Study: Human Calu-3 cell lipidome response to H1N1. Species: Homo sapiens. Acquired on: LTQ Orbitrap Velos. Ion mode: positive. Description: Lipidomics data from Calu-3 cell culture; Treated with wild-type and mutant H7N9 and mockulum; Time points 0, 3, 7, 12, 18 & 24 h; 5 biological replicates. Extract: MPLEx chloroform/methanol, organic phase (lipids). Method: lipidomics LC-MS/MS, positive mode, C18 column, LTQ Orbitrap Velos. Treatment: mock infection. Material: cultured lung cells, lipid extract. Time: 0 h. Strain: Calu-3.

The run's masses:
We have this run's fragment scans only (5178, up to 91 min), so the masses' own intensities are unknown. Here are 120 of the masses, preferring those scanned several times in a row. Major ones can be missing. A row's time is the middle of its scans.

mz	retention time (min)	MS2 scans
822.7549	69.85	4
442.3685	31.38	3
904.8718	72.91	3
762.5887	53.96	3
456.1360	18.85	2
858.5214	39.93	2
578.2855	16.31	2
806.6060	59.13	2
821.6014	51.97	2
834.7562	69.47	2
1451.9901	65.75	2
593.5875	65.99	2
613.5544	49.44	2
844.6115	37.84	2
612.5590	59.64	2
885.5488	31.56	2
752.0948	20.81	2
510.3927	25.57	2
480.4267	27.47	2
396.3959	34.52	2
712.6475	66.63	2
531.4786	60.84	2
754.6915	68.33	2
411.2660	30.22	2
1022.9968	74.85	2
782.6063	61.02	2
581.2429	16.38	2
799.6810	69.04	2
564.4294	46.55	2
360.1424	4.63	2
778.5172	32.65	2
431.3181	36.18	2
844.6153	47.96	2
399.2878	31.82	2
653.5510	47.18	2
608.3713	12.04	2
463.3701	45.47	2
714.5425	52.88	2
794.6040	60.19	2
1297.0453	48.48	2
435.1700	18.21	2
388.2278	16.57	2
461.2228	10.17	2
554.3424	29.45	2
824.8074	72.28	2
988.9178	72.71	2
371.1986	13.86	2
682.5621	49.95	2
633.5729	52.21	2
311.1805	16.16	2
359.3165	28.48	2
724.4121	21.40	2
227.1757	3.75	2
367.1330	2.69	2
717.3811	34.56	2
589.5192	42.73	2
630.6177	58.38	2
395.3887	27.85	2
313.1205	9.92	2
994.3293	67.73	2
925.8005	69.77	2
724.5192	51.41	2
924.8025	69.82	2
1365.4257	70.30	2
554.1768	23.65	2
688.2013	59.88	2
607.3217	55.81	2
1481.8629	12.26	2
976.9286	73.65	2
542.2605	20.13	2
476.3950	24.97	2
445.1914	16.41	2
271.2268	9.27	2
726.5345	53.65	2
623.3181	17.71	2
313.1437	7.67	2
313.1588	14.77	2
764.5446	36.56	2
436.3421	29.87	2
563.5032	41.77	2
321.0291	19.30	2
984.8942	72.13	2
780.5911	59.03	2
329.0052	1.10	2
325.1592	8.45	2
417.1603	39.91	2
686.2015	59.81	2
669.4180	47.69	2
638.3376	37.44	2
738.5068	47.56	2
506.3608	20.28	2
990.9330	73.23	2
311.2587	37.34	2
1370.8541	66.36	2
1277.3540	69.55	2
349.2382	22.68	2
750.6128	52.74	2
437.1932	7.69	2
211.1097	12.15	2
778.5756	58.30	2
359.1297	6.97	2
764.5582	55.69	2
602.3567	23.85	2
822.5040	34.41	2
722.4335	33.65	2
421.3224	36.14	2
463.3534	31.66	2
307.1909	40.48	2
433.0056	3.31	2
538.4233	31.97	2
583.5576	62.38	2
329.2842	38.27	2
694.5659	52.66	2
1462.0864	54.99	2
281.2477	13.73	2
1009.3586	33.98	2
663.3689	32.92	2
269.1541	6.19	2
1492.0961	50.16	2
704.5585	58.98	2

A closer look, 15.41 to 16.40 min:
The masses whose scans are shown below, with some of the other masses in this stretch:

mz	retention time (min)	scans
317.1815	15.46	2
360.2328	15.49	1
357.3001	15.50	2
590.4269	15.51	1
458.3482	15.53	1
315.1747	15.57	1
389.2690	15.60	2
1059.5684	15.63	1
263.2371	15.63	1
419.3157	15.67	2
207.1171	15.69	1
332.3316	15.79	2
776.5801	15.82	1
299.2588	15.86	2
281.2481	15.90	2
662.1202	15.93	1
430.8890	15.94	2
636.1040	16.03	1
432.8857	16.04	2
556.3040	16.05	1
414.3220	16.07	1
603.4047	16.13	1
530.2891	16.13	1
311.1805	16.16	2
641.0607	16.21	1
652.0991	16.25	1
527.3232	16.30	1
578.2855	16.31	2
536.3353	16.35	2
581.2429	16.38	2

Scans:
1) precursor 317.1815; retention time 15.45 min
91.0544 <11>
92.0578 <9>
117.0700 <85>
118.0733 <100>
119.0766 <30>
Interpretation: Small ions: 117.0700 C9H9+, 91.0544 C7H7+. Formula: undetermined. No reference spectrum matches.

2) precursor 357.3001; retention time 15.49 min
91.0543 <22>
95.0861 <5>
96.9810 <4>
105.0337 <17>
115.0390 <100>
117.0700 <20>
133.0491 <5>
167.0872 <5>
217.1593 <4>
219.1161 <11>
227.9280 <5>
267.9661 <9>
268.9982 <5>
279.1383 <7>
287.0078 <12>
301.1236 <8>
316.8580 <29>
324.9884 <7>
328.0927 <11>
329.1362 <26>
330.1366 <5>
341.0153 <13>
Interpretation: Likely formula C21H40O4 ([M+H]+, ion C21H41O4+). Confidence 0.91. Likely class: Fatty Acyls.
Assigned peaks:
  91.0543 C7H7+
  95.0861 C7H11+
  105.0337 C7H5O+
  115.0390 C5H7O3+
  117.0700 C9H9+
  133.0491 C5H9O4+

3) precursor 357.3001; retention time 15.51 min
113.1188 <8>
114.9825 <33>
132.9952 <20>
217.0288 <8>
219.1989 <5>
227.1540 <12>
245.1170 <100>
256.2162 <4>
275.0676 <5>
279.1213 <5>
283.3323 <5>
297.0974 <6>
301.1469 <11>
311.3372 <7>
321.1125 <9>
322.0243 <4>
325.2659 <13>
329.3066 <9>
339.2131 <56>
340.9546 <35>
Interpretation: Ion formula C21H41O4+; adduct and structure open. A better scan would help confirm this. Much of the strong signal is not assigned to this ion.

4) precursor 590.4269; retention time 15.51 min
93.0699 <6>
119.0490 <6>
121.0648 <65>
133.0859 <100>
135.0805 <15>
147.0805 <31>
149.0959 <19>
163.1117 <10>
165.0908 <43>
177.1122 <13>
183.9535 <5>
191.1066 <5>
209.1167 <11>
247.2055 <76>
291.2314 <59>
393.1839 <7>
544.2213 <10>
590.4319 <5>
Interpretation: [M+NH4]+ of C31H56O9; a weak lead is CCCCCCCCCc1ccc(OCCOCCOCCOCCOCCOCCOCCOCCO)cc1 or something close to it. Confidence 0.52.
Possible structures for C31H56O9 [M+NH4]+ (probability):
  0.33 CCCCCCCCCc1ccc(OCCOCCOCCOCCOCCOCCOCCOCCO)cc1
  0.04 CCC(C)CCC(CC)c1ccc(OCCOCCOCCOCCOCCOCCOCCOCCO)cc1
  0.04 CCCCCCC(C)(C)c1ccc(OCCOCCOCCOCCOCCOCCOCCOCCO)cc1
  0.03 CCCCC(CCCC)c1ccc(OCCOCCOCCOCCOCCOCCOCCOCCO)cc1
  0.56 something else
Assigned peaks:
  93.0699 C7H9+
  119.0490 C8H7O+
  121.0648 C8H9O+
  135.0805 C9H11O+
  147.0805 C10H11O+
  149.0959 C10H13O+
  163.1117 C11H15O+
  165.0908 C10H13O2+
  191.1066 C12H15O2+
  209.1167 C12H17O3+
  247.2055 C17H27O+
  291.2314 C19H31O2+
  590.4319 precursor

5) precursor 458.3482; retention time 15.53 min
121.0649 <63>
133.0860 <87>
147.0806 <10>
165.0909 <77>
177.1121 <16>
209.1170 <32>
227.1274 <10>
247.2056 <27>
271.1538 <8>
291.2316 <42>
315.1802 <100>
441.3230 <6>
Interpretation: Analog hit: MG 18:3 | [M+NH4]+ | delta +88.0524 | +C4H8O2. That gives C25H44O6 ([M+NH4]+). The scaffold is a hypothesis.
Assigned peaks:
  121.0649 C8H9O+
  147.0806 C10H11O+
  165.0909 C10H13O2+
  209.1170 C12H17O3+
  227.1274 C12H19O4+
  247.2056 C17H27O+
  271.1538 C14H23O5+
  315.1802 C16H27O6+

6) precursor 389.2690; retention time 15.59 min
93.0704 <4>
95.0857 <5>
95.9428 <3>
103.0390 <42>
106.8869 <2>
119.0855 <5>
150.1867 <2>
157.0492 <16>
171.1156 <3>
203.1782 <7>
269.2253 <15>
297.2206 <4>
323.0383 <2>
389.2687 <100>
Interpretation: Tentative formulas, best first: C24H37O4+, score 0.87. Under C24H37O4+: assigned ions: 297.2206 C21H29O+, 269.2253 C20H29+, 157.0492 C7H9O4+, 119.0855 C9H11+, 103.0390 C4H7O3+, 95.0857 C7H11+, 93.0704 C7H9+. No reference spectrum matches.

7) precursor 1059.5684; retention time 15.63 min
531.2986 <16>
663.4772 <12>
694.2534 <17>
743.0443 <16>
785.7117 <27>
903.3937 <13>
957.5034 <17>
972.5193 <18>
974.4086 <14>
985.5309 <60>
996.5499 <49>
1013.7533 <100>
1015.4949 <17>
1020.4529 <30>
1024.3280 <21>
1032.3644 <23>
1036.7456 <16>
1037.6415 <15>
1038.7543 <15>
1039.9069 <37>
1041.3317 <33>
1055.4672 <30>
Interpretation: Ion formula probably C52H89N2O16P2+. Another ion of the same compound would help confirm this. Much of the strong signal is not assigned to this ion.

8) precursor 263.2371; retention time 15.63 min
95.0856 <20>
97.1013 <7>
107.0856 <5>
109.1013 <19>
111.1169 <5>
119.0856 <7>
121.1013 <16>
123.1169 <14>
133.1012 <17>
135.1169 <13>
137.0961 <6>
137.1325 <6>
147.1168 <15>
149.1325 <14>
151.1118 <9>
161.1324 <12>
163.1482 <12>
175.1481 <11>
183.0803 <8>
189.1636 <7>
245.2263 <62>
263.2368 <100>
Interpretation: Ion formula C18H31O+; adduct and structure open. Confidence 1.00. Likely class: Fatty Acyls.
Assigned peaks:
  95.0856 C7H11+
  97.1013 C7H13+
  107.0856 C8H11+
  109.1013 C8H13+
  111.1169 C8H15+
  119.0856 C9H11+
  121.1013 C9H13+
  123.1169 C9H15+
  133.1012 C10H13+
  135.1169 C10H15+
  137.0961 C9H13O+
  137.1325 C10H17+
  147.1168 C11H15+
  149.1325 C11H17+
  151.1118 C10H15O+
  161.1324 C12H17+
  163.1482 C12H19+
  175.1481 C13H19+
  189.1636 C14H21+
  245.2263 C18H29+
  263.2368 precursor

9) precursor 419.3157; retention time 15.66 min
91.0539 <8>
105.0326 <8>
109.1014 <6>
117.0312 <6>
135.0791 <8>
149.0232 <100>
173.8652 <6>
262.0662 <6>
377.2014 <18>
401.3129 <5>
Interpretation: Likely formula C26H42O4 ([M+H]+, ion C26H43O4+). Confidence 0.92. Likely class: Benzene and substituted derivatives.
Possible structures for C26H42O4 [M+H]+ (probability):
  0.18 Diisononyl phthalate, CC(C)CCCCCCOC(=O)c1ccccc1C(=O)OCCCCCCC(C)C
  0.06 Octyl decyl phthalate, CCCCCCCCCCOC(=O)c1ccccc1C(=O)OCCCCCCCC
  0.03 Dinonyl phthalate, CCCCCCCCCOC(=O)c1ccccc1C(=O)OCCCCCCCCC
  0.73 something else
Assigned peaks:
  91.0539 C7H7+
  105.0326 C7H5O+
  109.1014 C8H13+
  149.0232 C8H5O3+

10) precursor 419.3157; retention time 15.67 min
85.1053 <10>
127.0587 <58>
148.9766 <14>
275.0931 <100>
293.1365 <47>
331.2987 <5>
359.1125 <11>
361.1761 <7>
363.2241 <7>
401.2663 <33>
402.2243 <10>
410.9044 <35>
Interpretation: Ion formula C26H43O4+; adduct and structure open. A better scan would help confirm this. Much of the strong signal is not assigned to this ion.

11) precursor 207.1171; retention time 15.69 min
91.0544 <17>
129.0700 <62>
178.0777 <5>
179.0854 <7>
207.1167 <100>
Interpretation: Ion formula C16H15+; adduct and structure open. Confidence 1.00.
Assigned peaks:
  91.0544 C7H7+
  129.0700 C10H9+
  179.0854 C14H11+
  207.1167 precursor

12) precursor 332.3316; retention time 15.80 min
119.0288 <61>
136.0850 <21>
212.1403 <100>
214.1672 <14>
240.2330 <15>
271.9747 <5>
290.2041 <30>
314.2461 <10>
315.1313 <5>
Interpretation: Ion formula C23H42N+; adduct and structure open. A better scan would help confirm this.

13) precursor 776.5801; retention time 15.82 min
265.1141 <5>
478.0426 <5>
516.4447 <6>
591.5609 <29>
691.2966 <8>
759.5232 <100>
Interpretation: Ion formula probably C42H83NO9P+. A better scan would help confirm this. Much of the strong signal is not assigned to this ion.

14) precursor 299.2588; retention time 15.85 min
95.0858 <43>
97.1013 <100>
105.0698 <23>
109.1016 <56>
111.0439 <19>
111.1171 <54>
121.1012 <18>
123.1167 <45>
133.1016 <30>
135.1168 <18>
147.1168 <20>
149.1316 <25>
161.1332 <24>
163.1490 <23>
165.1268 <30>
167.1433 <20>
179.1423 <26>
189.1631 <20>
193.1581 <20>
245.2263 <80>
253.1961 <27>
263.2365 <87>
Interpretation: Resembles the [M+H]+ spectrum of FA 18:2 (m/z 281.2475); the precursor differs by +H2O. That gives C18H35O3+. The scaffold is a hypothesis.
Assigned peaks:
  95.0858 C7H11+
  97.1013 C7H13+
  105.0698 C8H9+
  109.1016 C8H13+
  111.1171 C8H15+
  121.1012 C9H13+
  123.1167 C9H15+
  133.1016 C10H13+
  135.1168 C10H15+
  147.1168 C11H15+
  149.1316 C11H17+
  161.1332 C12H17+
  163.1490 C12H19+
  167.1433 C11H19O+
  245.2263 C18H29+
  263.2365 C18H31O+

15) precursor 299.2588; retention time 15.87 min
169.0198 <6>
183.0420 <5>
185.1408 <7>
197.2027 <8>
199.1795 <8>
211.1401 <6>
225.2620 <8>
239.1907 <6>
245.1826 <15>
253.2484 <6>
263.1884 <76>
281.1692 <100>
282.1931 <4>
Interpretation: Ion formula C18H35O3+; adduct and structure open. A better scan would help confirm this. Much of the strong signal is not assigned to this ion.

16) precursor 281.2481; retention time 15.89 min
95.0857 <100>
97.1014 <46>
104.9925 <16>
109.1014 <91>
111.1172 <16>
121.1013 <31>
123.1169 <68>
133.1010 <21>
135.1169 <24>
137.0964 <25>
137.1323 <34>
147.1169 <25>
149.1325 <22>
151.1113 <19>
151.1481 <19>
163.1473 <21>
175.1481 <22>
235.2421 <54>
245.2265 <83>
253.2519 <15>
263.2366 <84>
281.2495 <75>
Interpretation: Ion formula C18H33O2+; adduct and structure open. Confidence 1.00.
Assigned peaks:
  95.0857 C7H11+
  97.1014 C7H13+
  109.1014 C8H13+
  111.1172 C8H15+
  121.1013 C9H13+
  123.1169 C9H15+
  133.1010 C10H13+
  135.1169 C10H15+
  137.0964 C9H13O+
  137.1323 C10H17+
  147.1169 C11H15+
  149.1325 C11H17+
  151.1113 C10H15O+
  151.1481 C11H19+
  163.1473 C12H19+
  235.2421 C17H31+
  245.2265 C18H29+
  253.2519 C17H33O+
  263.2366 C18H31O+
  281.2495 precursor

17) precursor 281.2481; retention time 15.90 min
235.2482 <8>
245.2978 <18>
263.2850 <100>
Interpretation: Ion formula C18H33O2+; adduct and structure open. A better scan would help confirm this. Much of the strong signal is not assigned to this ion.

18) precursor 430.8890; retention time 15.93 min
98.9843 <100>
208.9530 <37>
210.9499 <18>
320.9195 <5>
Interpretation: Likely inorganic or metal-containing ion. Confidence 0.80.

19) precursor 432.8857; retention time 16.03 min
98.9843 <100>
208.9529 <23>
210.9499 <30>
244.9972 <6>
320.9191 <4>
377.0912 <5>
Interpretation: Likely inorganic or metal-containing ion. Confidence 0.80.

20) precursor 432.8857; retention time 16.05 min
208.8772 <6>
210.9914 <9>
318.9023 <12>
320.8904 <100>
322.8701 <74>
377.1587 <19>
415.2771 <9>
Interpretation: Likely inorganic or metal-containing ion. A better scan would help confirm this. Confidence 0.78.

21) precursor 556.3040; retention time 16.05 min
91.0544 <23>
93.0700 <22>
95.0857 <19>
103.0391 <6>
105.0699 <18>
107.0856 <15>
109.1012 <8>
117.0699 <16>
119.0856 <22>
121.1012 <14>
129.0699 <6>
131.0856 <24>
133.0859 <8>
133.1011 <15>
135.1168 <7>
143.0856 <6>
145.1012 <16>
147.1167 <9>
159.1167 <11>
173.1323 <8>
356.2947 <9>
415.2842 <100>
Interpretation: Ion formula C28H47NO8P+; adduct and structure open. Confidence 0.99. Likely class: Glycerophospholipids.
Assigned peaks:
  91.0544 C7H7+
  93.0700 C7H9+
  95.0857 C7H11+
  103.0391 C4H7O3+
  105.0699 C8H9+
  107.0856 C8H11+
  109.1012 C8H13+
  117.0699 C9H9+
  119.0856 C9H11+
  121.1012 C9H13+
  129.0699 C10H9+
  131.0856 C10H11+
  133.1011 C10H13+
  135.1168 C10H15+
  143.0856 C11H11+
  145.1012 C11H13+
  147.1167 C11H15+
  159.1167 C12H15+
  173.1323 C13H17+
  356.2947 C24H38NO+
  415.2842 C26H39O4+

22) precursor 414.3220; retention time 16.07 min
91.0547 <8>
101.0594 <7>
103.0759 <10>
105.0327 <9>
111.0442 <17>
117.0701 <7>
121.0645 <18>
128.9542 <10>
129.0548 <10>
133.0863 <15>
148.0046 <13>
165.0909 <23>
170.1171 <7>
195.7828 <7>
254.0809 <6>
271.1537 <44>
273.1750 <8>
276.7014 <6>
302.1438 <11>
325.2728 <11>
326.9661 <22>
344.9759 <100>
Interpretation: Small ions: 133.0863 C6H13O3+, 129.0548 C6H9O3+, 117.0701 C9H9+, 111.0442 C6H7O2+, 103.0759 C5H11O2+, 91.0547 C7H7+. Possible markers: 133.0863 (polyethylene glycol unit). Formula: undetermined. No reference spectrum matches.

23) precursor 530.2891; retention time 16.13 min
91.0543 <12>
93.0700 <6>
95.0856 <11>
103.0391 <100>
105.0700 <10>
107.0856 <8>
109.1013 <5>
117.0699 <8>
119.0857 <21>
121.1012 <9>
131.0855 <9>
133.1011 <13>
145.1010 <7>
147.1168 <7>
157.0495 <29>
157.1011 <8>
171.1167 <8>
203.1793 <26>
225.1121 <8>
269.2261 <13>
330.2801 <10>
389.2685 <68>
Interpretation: Ion formula C26H45NO8P+; adduct and structure open. Confidence 0.98. Likely class: Glycerophospholipids.
Assigned peaks:
  91.0543 C7H7+
  93.0700 C7H9+
  95.0856 C7H11+
  103.0391 C4H7O3+
  105.0700 C8H9+
  107.0856 C8H11+
  109.1013 C8H13+
  117.0699 C9H9+
  119.0857 C9H11+
  121.1012 C9H13+
  131.0855 C10H11+
  133.1011 C10H13+
  145.1010 C11H13+
  147.1168 C11H15+
  157.0495 C7H9O4+
  157.1011 C12H13+
  171.1167 C13H15+
  203.1793 C15H23+
  225.1121 C12H17O4+
  269.2261 C20H29+
  330.2801 C22H36NO+
  389.2685 C24H37O4+

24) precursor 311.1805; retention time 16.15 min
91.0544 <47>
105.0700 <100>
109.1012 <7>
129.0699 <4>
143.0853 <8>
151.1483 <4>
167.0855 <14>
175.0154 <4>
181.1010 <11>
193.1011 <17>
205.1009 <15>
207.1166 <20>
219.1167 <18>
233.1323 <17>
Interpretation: Precursor loses C6H6 to 233.1323. Tentative formulas, best first: C24H23+, score 0.57. Under C24H23+: assigned ions: 233.1323 C18H17+, 219.1167 C17H15+, 207.1166 C16H15+, 205.1009 C16H13+, 193.1011 C15H13+, 181.1010 C14H13+, 167.0855 C13H11+, 143.0853 C11H11+, 129.0699 C10H9+, 109.1012 C8H13+, 105.0700 C8H9+, 91.0544 C7H7+. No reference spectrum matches.

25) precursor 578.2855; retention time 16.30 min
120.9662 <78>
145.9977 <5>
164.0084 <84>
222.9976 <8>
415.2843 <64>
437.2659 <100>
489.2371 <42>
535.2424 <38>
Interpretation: Ion formula probably C28H46NNaO8P+.
Assigned peaks:
  145.9977 C2H6NNaO3P+
  164.0084 C2H8NNaO4P+
  222.9976 C4H9NaO7P+
  415.2843 C26H39O4+
  437.2659 C26H38NaO4+
  489.2371 C25H39NaO6P+
  535.2424 C26H41NaO8P+

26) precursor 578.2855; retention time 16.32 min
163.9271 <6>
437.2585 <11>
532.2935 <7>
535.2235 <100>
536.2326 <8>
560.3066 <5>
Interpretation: Ion formula C28H46NNaO8P+; adduct and structure open. A better scan would help confirm this. Much of the strong signal is not assigned to this ion.

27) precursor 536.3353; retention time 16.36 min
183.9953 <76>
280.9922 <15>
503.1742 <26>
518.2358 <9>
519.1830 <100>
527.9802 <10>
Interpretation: Ion formula C26H51NO8P+; adduct and structure open. A better scan would help confirm this. Much of the strong signal is not assigned to this ion.

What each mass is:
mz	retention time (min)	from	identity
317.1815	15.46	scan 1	unassigned
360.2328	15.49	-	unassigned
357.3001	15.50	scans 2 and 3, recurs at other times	probably C21H40O4 [M+H]+ (perhaps background, or a peak's tail)
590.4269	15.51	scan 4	tentatively CCCCCCCCCc1ccc(OCCOCCOCCOCCOCCOCCOCCOCCO)cc1 or an isomer, C31H56O9 [M+NH4]+, usually a lab contaminant
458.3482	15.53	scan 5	probably C25H44O6 [M+NH4]+
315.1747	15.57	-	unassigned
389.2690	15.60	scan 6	unassigned
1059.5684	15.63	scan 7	tentatively C52H89N2O16P2+ (the spectrum may be mixed)
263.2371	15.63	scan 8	C18H31O+
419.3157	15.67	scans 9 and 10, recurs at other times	probably C26H42O4 [M+H]+ (perhaps background, or a peak's tail)
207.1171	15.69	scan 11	C16H15+
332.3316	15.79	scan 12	probably C23H42N+
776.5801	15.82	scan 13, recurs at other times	tentatively C42H83NO9P+ (the spectrum may be mixed) (perhaps background, or a peak's tail)
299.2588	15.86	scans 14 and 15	C18H35O3+
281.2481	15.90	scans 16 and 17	C18H33O2+
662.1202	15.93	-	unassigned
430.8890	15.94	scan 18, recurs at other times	probably an inorganic or metal-containing ion (perhaps background, or a peak's tail)
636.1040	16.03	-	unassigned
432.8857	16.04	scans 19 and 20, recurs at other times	probably an inorganic or metal-containing ion (perhaps background, or a peak's tail)
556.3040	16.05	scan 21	C28H47NO8P+
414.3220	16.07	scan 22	unassigned
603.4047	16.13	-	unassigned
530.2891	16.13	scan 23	C26H45NO8P+
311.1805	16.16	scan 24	unassigned
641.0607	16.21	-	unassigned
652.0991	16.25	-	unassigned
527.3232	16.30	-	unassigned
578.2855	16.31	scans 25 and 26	tentatively C28H46NNaO8P+
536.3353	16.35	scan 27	probably C26H51NO8P+ (the spectrum may be mixed)
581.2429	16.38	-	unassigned